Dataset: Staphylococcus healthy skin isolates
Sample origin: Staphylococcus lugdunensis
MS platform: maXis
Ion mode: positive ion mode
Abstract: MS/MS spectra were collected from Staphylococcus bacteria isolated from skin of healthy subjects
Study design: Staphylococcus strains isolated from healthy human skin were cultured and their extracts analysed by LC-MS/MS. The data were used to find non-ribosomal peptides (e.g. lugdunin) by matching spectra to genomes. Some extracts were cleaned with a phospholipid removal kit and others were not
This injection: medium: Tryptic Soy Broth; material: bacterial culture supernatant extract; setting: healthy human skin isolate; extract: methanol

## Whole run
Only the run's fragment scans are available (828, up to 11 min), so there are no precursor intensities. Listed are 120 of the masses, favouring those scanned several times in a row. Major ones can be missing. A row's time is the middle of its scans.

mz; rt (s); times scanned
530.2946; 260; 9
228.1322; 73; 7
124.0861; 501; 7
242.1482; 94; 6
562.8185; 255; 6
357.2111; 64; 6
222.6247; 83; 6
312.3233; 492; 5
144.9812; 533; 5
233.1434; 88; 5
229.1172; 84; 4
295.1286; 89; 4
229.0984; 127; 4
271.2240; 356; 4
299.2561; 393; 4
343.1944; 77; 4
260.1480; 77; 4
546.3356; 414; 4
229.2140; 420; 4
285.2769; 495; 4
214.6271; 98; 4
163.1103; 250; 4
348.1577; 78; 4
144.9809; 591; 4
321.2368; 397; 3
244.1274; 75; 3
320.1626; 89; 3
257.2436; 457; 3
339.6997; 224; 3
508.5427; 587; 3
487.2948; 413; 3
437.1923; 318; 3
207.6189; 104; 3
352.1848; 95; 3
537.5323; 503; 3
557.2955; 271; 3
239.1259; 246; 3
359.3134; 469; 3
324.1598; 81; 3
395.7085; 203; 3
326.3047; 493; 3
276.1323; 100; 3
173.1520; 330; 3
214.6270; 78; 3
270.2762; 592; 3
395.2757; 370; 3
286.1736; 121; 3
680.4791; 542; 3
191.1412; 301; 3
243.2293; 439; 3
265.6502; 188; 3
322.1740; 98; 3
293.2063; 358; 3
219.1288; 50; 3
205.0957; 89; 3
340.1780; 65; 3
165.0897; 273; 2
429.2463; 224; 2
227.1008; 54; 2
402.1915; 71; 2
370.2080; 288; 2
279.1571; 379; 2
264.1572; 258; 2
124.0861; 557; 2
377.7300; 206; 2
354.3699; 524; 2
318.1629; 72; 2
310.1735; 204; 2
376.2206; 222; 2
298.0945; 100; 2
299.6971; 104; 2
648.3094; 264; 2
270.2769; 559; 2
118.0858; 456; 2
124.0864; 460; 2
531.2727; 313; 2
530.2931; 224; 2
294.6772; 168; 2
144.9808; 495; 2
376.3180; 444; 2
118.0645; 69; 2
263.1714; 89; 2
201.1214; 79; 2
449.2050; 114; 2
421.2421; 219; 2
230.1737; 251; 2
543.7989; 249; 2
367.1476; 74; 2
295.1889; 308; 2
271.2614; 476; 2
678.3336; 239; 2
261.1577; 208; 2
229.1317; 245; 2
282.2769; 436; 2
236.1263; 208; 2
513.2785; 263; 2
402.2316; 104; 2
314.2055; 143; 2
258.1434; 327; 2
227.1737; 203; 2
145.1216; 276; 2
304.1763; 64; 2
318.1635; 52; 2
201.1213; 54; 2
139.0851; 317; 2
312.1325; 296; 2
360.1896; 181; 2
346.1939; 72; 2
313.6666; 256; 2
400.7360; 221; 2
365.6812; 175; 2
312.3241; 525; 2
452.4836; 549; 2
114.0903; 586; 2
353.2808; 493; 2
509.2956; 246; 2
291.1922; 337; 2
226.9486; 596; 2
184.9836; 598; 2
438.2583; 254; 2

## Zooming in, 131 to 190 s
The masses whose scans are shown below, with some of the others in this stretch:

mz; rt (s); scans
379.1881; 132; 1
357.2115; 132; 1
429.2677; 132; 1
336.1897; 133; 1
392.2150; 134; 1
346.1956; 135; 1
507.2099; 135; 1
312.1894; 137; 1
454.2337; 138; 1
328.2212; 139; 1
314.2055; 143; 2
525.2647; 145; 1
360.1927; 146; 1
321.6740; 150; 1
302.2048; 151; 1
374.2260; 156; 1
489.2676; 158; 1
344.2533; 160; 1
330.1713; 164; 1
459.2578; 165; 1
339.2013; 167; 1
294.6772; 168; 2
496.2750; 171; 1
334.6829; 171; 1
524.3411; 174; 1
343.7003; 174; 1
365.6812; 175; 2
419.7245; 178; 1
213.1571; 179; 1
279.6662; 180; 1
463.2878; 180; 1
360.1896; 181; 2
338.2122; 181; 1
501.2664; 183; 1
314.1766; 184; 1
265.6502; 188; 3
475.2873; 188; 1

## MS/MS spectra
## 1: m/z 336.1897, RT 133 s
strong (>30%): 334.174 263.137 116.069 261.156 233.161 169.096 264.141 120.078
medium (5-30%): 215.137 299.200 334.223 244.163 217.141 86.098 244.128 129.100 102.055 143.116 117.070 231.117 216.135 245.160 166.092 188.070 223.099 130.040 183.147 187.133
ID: Best ion formula, uncertain: C15H27N3NaO4+. This ion alone may not settle the call.
Assigned peaks: 86.098: C5H12N+; 102.055: C4H8NO2+; 116.069: C5H10NO2+; 117.070: C9H9+; 130.040: C7H4N3+; 143.116: C7H15N2O+; 183.147: C8H20N2NaO+; 187.133: C10H19O3+; 188.070: C9H11NNaO2+; 223.099: C12H15O4+; 233.161: C12H22N2NaO+; 245.160: C13H22N2NaO+; 261.156: C13H22N2NaO2+

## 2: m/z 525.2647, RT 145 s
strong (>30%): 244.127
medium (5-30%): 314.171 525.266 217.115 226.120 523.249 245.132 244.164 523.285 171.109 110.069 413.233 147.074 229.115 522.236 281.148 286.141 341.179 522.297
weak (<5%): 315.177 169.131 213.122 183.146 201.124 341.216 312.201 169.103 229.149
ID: Ion C23H37N6O8+, likely [M+H]+ of C23H36N6O8; structure open. This scan alone may not settle the call.
Assigned peaks: 201.124: C9H17N2O3+; 244.164: C11H22N3O3+; 525.266: precursor

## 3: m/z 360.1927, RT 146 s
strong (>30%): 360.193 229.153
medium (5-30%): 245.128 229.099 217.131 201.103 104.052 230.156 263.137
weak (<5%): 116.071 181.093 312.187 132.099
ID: Ion C16H30N3O4S+, likely [M+H]+ of C16H29N3O4S; structure open.
Ranked candidates for C16H29N3O4S [M+H]+: Met-Pro-Ile, CCC(C)C(NC(=O)C1CCCN1C(=O)C(N)CCSC)C(=O)O, p=0.26; Met-Pro-Leu, CSCCC(N)C(=O)N1CCCC1C(=O)NC(CC(C)C)C(=O)O, p=0.21; something else, p=0.53
Assigned peaks: 104.052: C4H10NS+; 116.071: C5H10NO2+; 201.103: C9H17N2OS+; 217.131: C13H17N2O+; 229.099: C10H17N2O2S+; 229.153: C11H21N2O3+; 245.128: C14H17N2O2+; 263.137: C14H19N2O3+; 360.193: precursor

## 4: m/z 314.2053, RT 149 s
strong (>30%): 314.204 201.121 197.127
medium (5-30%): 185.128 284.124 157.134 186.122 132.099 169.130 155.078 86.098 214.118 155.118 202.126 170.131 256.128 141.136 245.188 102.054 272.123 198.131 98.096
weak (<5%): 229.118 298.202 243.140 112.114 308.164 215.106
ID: The ion is C15H28N3O4+. Class: Carboxylic acids and derivatives. This scan alone may not settle the call.
Assigned peaks: 86.098: C5H12N+; 98.096: C6H12N+; 102.054: C4H8NO2+; 155.118: C8H15N2O+; 157.134: C8H17N2O+; 185.128: C9H17N2O2+; 186.122: C8H16N3O2+; 197.127: C10H17N2O2+; 201.121: C9H17N2O3+; 214.118: C9H16N3O3+; 229.118: C10H17N2O4+; 256.128: C11H18N3O4+; 314.204: precursor

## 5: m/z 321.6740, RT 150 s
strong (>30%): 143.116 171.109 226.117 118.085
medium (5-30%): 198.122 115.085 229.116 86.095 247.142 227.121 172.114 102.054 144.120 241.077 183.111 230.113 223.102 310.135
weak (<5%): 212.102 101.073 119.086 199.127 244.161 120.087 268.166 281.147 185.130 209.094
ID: Small ions: 118.085 C5H12NO2+, 115.085 C5H11N2O+, 102.054 C4H8NO2+, 86.095 C5H12N+.

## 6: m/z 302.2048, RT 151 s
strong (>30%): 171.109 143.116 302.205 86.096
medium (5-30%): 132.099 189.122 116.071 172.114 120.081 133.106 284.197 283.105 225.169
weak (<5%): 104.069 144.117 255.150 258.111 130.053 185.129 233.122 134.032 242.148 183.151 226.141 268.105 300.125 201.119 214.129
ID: Ion C14H28N3O4+, likely [M+H]+ of C14H27N3O4; structure open.
Ranked candidates for C14H27N3O4 [M+H]+: CC(C)CC(N)C(=O)NCC(=O)NC(CC(C)C)C(=O)O, p=0.07; Gly-Leu-Leu, CC(C)CC(NC(=O)C(CC(C)C)NC(=O)CN)C(=O)O, p=0.06; Gly-Leu-Ile, CCC(C)C(NC(=O)C(CC(C)C)NC(=O)CN)C(=O)O, p=0.06; Gly-Ile-Leu, CCC(C)C(NC(=O)CN)C(=O)NC(CC(C)C)C(=O)O, p=0.04; Ala-Val-Leu, CC(C)CC(NC(=O)C(NC(=O)C(C)N)C(C)C)C(=O)O, p=0.03; something else, p=0.74
Assigned peaks: 86.096: C5H12N+; 104.069: C4H10NO2+; 116.071: C5H10NO2+; 120.081: C8H10N+; 143.116: C7H15N2O+; 189.122: C8H17N2O3+; 284.197: C14H26N3O3+; 302.205: precursor

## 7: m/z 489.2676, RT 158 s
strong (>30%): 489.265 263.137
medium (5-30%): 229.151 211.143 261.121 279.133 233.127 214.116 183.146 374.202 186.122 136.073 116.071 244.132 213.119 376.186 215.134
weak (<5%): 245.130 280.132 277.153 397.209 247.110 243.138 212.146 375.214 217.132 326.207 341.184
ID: Tentatively CC(C)CC(N)C(=O)N1CCCC1C(=O)NC(Cc1ccc(O)cc1)C(=O)N1CCCC1C(=O)O or a related isomer (C25H36N4O6, [M+H]+). Class: Polypeptides.
Ranked candidates for C25H36N4O6 [M+H]+: CC(C)CC(N)C(=O)N1CCCC1C(=O)NC(Cc1ccc(O)cc1)C(=O)N1CCCC1C(=O)O, p=0.13; CCC(C)C(N)C(=O)N1CCCC1C(=O)NC(Cc1ccc(O)cc1)C(=O)N1CCCC1C(=O)O (in silico), p=0.05; something else, p=0.82
Assigned peaks: 116.071: C5H10NO2+; 186.122: C8H16N3O2+; 211.143: C11H19N2O2+; 213.119: C5H17N4O5+; 214.116: C9H16N3O3+; 217.132: C13H17N2O+; 233.127: C13H17N2O2+; 243.138: C16H19O2+; 244.132: C15H18NO2+; 279.133: C14H19N2O4+; 326.207: C16H28N3O4+; 374.202: C20H28N3O4+; 376.186: C19H26N3O5+; 489.265: precursor

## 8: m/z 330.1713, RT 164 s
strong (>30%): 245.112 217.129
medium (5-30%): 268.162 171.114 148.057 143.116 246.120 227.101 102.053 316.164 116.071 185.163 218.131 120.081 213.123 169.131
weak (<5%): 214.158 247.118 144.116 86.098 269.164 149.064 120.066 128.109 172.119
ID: Small ions: 116.071 C5H10NO2+, 102.053 C4H8NO2+.

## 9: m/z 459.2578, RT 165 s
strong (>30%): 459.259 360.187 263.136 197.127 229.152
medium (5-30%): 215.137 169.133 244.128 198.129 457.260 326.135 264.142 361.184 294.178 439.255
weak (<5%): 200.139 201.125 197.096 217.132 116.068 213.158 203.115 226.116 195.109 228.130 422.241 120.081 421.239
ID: Ion C24H35N4O5+, likely [M+H]+ of C24H34N4O5; structure open.
Assigned peaks: 120.081: C8H10N+; 169.133: C9H17N2O+; 195.109: C5H15N4O4+; 197.096: C14H13O+; 197.127: C10H17N2O2+; 200.139: C9H18N3O2+; 213.158: C11H21N2O2+; 215.137: C10H19N2O3+; 226.116: C10H16N3O3+; 229.152: C11H21N2O3+; 244.128: C10H18N3O4+; 294.178: C15H24N3O3+; 326.135: C19H20NO4+; 360.187: C19H26N3O4+; 361.184: C18H25N4O4+; 421.239: C21H33N4O5+; 459.259: precursor

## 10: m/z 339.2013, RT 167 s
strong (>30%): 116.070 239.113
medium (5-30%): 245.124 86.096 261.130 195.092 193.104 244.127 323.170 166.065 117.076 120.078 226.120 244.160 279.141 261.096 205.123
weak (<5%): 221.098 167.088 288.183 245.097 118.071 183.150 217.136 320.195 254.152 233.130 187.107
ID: Best ion formula, uncertain: C16H27N4O4+.
Assigned peaks: 86.096: C5H12N+; 116.070: C5H10NO2+; 166.065: C12H8N+; 183.150: C10H19N2O+; 195.092: C13H11N2+; 205.123: C13H17O2+; 239.113: C10H15N4O3+; 244.127: C10H18N3O4+; 245.124: C9H17N4O4+; 323.170: C15H23N4O4+

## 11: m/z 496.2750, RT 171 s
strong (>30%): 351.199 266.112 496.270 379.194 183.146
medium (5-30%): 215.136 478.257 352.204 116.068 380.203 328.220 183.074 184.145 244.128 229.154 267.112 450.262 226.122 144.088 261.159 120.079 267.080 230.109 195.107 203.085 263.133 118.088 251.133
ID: Ion C23H38N5O7+, likely [M+H]+ of C23H37N5O7; structure open. This scan alone may not settle the call.
Ranked candidates for C23H37N5O7 [M+H]+: CCC(C)C(NC(=O)C1CCCN1C(=O)CNC(=O)C1CCC(=O)N1)C(=O)NC(C(=O)O)C(C)C (in silico), p=0.13; CC(C)CC(NC(=O)C1CCCN1C(=O)CNC(=O)C1CCC(=O)N1)C(=O)NC(C(=O)O)C(C)C (in silico), p=0.03; something else, p=0.84
Assigned peaks: 118.088: C5H12NO2+; 120.079: C8H10N+; 184.145: C9H18N3O+; 195.107: C5H15N4O4+; 203.085: C16H11+; 226.122: C15H16NO+; 229.154: C11H21N2O3+; 244.128: C10H18N3O4+; 251.133: C8H19N4O5+; 261.159: C15H21N2O2+; 263.133: C9H19N4O5+; 266.112: C12H16N3O4+; 267.080: C20H11O+; 267.112: C16H15N2O2+; 379.194: C18H27N4O5+

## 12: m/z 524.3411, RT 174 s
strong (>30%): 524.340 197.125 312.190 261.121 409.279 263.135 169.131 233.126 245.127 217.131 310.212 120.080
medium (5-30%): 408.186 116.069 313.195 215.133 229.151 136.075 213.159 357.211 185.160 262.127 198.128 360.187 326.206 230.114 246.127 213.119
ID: Tentatively CC(C)CC(NC(=O)C(N)C(C)C)C(=O)N1CCCC1C(=O)NC(C(=O)N1CCCC1C(=O)O)C(C)C or a related isomer (C26H45N5O6, [M+H]+).
Assigned peaks: 120.080: C8H10N+; 136.075: C8H10NO+; 197.125: C5H17N4O4+; 213.119: C5H17N4O5+; 213.159: C11H21N2O2+; 230.114: C9H16N3O4+; 263.135: C9H19N4O5+; 357.211: C16H29N4O5+; 360.187: C14H26N5O6+; 409.279: C21H37N4O4+; 524.340: precursor

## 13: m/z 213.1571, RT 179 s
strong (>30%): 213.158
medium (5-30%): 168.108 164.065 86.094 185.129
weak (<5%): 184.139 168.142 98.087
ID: Best ion formula, uncertain: C11H21N2O2+. This scan alone may not settle the call.

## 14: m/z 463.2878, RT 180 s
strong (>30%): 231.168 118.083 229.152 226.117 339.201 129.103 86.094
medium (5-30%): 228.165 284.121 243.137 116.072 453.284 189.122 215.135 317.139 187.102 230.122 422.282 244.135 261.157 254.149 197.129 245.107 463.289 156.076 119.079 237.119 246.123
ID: Best ion formula, uncertain: C22H40N4NaO5+. This ion alone may not settle the call.
Assigned peaks: 116.072: C5H10NO2+; 119.079: C4H11N2O2+; 129.103: C6H13N2O+; 189.122: C8H17N2O3+; 215.135: C8H20N2NaO3+; 228.165: C9H23N3NaO2+; 231.168: C11H23N2O3+; 244.135: C15H18NO2+; 463.289: precursor

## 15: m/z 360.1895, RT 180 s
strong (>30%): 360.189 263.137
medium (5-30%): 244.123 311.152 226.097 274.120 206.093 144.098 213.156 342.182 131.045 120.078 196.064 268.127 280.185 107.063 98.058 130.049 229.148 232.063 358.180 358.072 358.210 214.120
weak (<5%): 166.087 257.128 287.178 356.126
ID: Losses from the precursor: H2O to 342.182.

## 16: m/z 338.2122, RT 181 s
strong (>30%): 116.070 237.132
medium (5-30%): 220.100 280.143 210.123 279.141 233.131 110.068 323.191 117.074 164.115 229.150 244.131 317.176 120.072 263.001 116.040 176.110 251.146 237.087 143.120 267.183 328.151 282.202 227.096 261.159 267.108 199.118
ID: Losses from the precursor: C3H9N to 279.141. Small ions: 143.120 C7H15N2O+, 116.070 C5H10NO2+.

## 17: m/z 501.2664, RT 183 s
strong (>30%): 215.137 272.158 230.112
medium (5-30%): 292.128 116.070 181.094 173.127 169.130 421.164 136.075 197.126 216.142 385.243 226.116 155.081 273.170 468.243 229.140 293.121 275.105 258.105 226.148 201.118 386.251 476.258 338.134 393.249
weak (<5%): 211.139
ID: Ion C21H37N6O8+, likely [M+H]+ of C21H36N6O8; structure open. This scan alone may not settle the call.
Assigned peaks: 116.070: C5H10NO2+; 136.075: C8H10NO+; 155.081: C7H11N2O2+; 211.139: C6H19N4O4+; 229.140: C8H17N6O2+

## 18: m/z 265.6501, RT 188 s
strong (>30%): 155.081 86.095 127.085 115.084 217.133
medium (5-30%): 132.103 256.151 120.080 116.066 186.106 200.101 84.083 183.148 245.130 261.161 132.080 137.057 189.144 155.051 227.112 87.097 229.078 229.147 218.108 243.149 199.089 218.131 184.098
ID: Unknown.

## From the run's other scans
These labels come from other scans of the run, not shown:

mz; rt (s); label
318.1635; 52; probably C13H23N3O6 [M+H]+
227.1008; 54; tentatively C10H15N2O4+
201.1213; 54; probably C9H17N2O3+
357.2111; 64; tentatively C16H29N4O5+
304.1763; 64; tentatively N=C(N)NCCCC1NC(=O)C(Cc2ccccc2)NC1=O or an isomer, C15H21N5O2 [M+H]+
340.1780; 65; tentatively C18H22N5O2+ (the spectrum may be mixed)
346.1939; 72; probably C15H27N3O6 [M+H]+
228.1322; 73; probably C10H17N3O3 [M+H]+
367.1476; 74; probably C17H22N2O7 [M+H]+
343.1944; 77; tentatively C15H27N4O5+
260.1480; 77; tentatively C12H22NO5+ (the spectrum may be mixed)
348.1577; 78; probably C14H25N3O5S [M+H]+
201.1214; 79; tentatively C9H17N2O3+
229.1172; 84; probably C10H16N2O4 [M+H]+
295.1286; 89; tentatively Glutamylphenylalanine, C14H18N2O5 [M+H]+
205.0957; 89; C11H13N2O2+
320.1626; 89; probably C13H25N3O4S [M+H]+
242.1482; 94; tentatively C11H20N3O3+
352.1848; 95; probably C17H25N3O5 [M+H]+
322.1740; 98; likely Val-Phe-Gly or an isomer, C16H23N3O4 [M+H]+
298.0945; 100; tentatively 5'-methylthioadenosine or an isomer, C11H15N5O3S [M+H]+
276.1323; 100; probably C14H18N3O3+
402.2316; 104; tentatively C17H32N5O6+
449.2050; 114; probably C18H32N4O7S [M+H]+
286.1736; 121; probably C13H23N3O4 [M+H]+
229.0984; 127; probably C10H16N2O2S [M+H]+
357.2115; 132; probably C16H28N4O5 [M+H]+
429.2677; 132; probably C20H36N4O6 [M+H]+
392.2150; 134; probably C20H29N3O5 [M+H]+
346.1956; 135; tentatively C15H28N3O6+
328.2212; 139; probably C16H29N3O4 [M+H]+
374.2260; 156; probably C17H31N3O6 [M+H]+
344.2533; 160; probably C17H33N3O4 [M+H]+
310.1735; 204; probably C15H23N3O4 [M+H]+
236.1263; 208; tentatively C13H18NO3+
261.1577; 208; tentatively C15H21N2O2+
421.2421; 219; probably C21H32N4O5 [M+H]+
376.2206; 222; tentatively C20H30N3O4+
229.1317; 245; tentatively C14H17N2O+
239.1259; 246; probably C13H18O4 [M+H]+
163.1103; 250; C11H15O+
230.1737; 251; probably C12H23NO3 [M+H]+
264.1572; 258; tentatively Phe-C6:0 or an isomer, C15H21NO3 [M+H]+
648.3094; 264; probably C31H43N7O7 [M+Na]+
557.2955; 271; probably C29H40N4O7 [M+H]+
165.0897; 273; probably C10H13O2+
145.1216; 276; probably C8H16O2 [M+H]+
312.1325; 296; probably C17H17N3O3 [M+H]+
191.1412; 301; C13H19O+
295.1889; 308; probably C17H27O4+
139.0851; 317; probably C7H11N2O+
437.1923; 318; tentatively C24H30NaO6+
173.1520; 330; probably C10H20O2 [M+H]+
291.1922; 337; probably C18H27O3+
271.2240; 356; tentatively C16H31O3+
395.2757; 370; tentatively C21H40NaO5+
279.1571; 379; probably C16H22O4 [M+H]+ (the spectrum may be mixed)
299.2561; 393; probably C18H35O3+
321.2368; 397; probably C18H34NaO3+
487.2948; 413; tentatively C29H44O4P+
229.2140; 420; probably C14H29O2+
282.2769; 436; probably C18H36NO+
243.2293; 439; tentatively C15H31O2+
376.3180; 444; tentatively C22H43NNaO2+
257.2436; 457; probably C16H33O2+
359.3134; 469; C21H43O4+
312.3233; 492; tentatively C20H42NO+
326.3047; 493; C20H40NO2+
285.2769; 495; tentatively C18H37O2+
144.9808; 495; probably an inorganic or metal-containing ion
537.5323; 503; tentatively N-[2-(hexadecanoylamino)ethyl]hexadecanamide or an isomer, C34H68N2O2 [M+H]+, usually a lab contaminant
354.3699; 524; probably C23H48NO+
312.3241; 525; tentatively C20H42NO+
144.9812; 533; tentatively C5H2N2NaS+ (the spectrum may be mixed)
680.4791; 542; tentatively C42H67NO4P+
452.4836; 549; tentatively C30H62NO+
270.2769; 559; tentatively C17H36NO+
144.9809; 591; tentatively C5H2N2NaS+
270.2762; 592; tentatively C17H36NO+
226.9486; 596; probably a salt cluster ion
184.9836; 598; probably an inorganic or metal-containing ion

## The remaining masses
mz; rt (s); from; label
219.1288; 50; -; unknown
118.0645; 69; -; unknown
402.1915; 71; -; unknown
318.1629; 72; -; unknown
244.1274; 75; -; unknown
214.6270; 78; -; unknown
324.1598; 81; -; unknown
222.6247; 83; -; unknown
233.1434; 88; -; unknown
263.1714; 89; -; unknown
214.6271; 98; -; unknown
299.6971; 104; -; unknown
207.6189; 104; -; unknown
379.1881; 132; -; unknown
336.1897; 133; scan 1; tentatively C15H27N3NaO4+
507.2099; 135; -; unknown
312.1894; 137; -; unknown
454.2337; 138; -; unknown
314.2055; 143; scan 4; probably C15H28N3O4+
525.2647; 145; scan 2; probably C23H36N6O8 [M+H]+
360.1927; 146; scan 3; probably C16H29N3O4S [M+H]+
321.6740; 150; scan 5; unknown
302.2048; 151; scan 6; probably C14H27N3O4 [M+H]+
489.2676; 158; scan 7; tentatively CC(C)CC(N)C(=O)N1CCCC1C(=O)NC(Cc1ccc(O)cc1)C(=O)N1CCCC1C(=O)O or an isomer, C25H36N4O6 [M+H]+
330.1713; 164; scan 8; unknown
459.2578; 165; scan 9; probably C24H34N4O5 [M+H]+
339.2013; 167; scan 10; tentatively C16H27N4O4+
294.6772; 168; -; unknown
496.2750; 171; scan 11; probably C23H37N5O7 [M+H]+
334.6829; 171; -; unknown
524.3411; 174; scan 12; tentatively CC(C)CC(NC(=O)C(N)C(C)C)C(=O)N1CCCC1C(=O)NC(C(=O)N1CCCC1C(=O)O)C(C)C or an isomer, C26H45N5O6 [M+H]+
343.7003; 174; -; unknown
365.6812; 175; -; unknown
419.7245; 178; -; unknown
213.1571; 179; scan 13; tentatively C11H21N2O2+
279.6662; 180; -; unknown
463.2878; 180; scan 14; tentatively C22H40N4NaO5+
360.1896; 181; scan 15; unknown
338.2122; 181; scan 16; unknown
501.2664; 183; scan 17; probably C21H36N6O8 [M+H]+
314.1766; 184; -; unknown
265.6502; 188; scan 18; unknown
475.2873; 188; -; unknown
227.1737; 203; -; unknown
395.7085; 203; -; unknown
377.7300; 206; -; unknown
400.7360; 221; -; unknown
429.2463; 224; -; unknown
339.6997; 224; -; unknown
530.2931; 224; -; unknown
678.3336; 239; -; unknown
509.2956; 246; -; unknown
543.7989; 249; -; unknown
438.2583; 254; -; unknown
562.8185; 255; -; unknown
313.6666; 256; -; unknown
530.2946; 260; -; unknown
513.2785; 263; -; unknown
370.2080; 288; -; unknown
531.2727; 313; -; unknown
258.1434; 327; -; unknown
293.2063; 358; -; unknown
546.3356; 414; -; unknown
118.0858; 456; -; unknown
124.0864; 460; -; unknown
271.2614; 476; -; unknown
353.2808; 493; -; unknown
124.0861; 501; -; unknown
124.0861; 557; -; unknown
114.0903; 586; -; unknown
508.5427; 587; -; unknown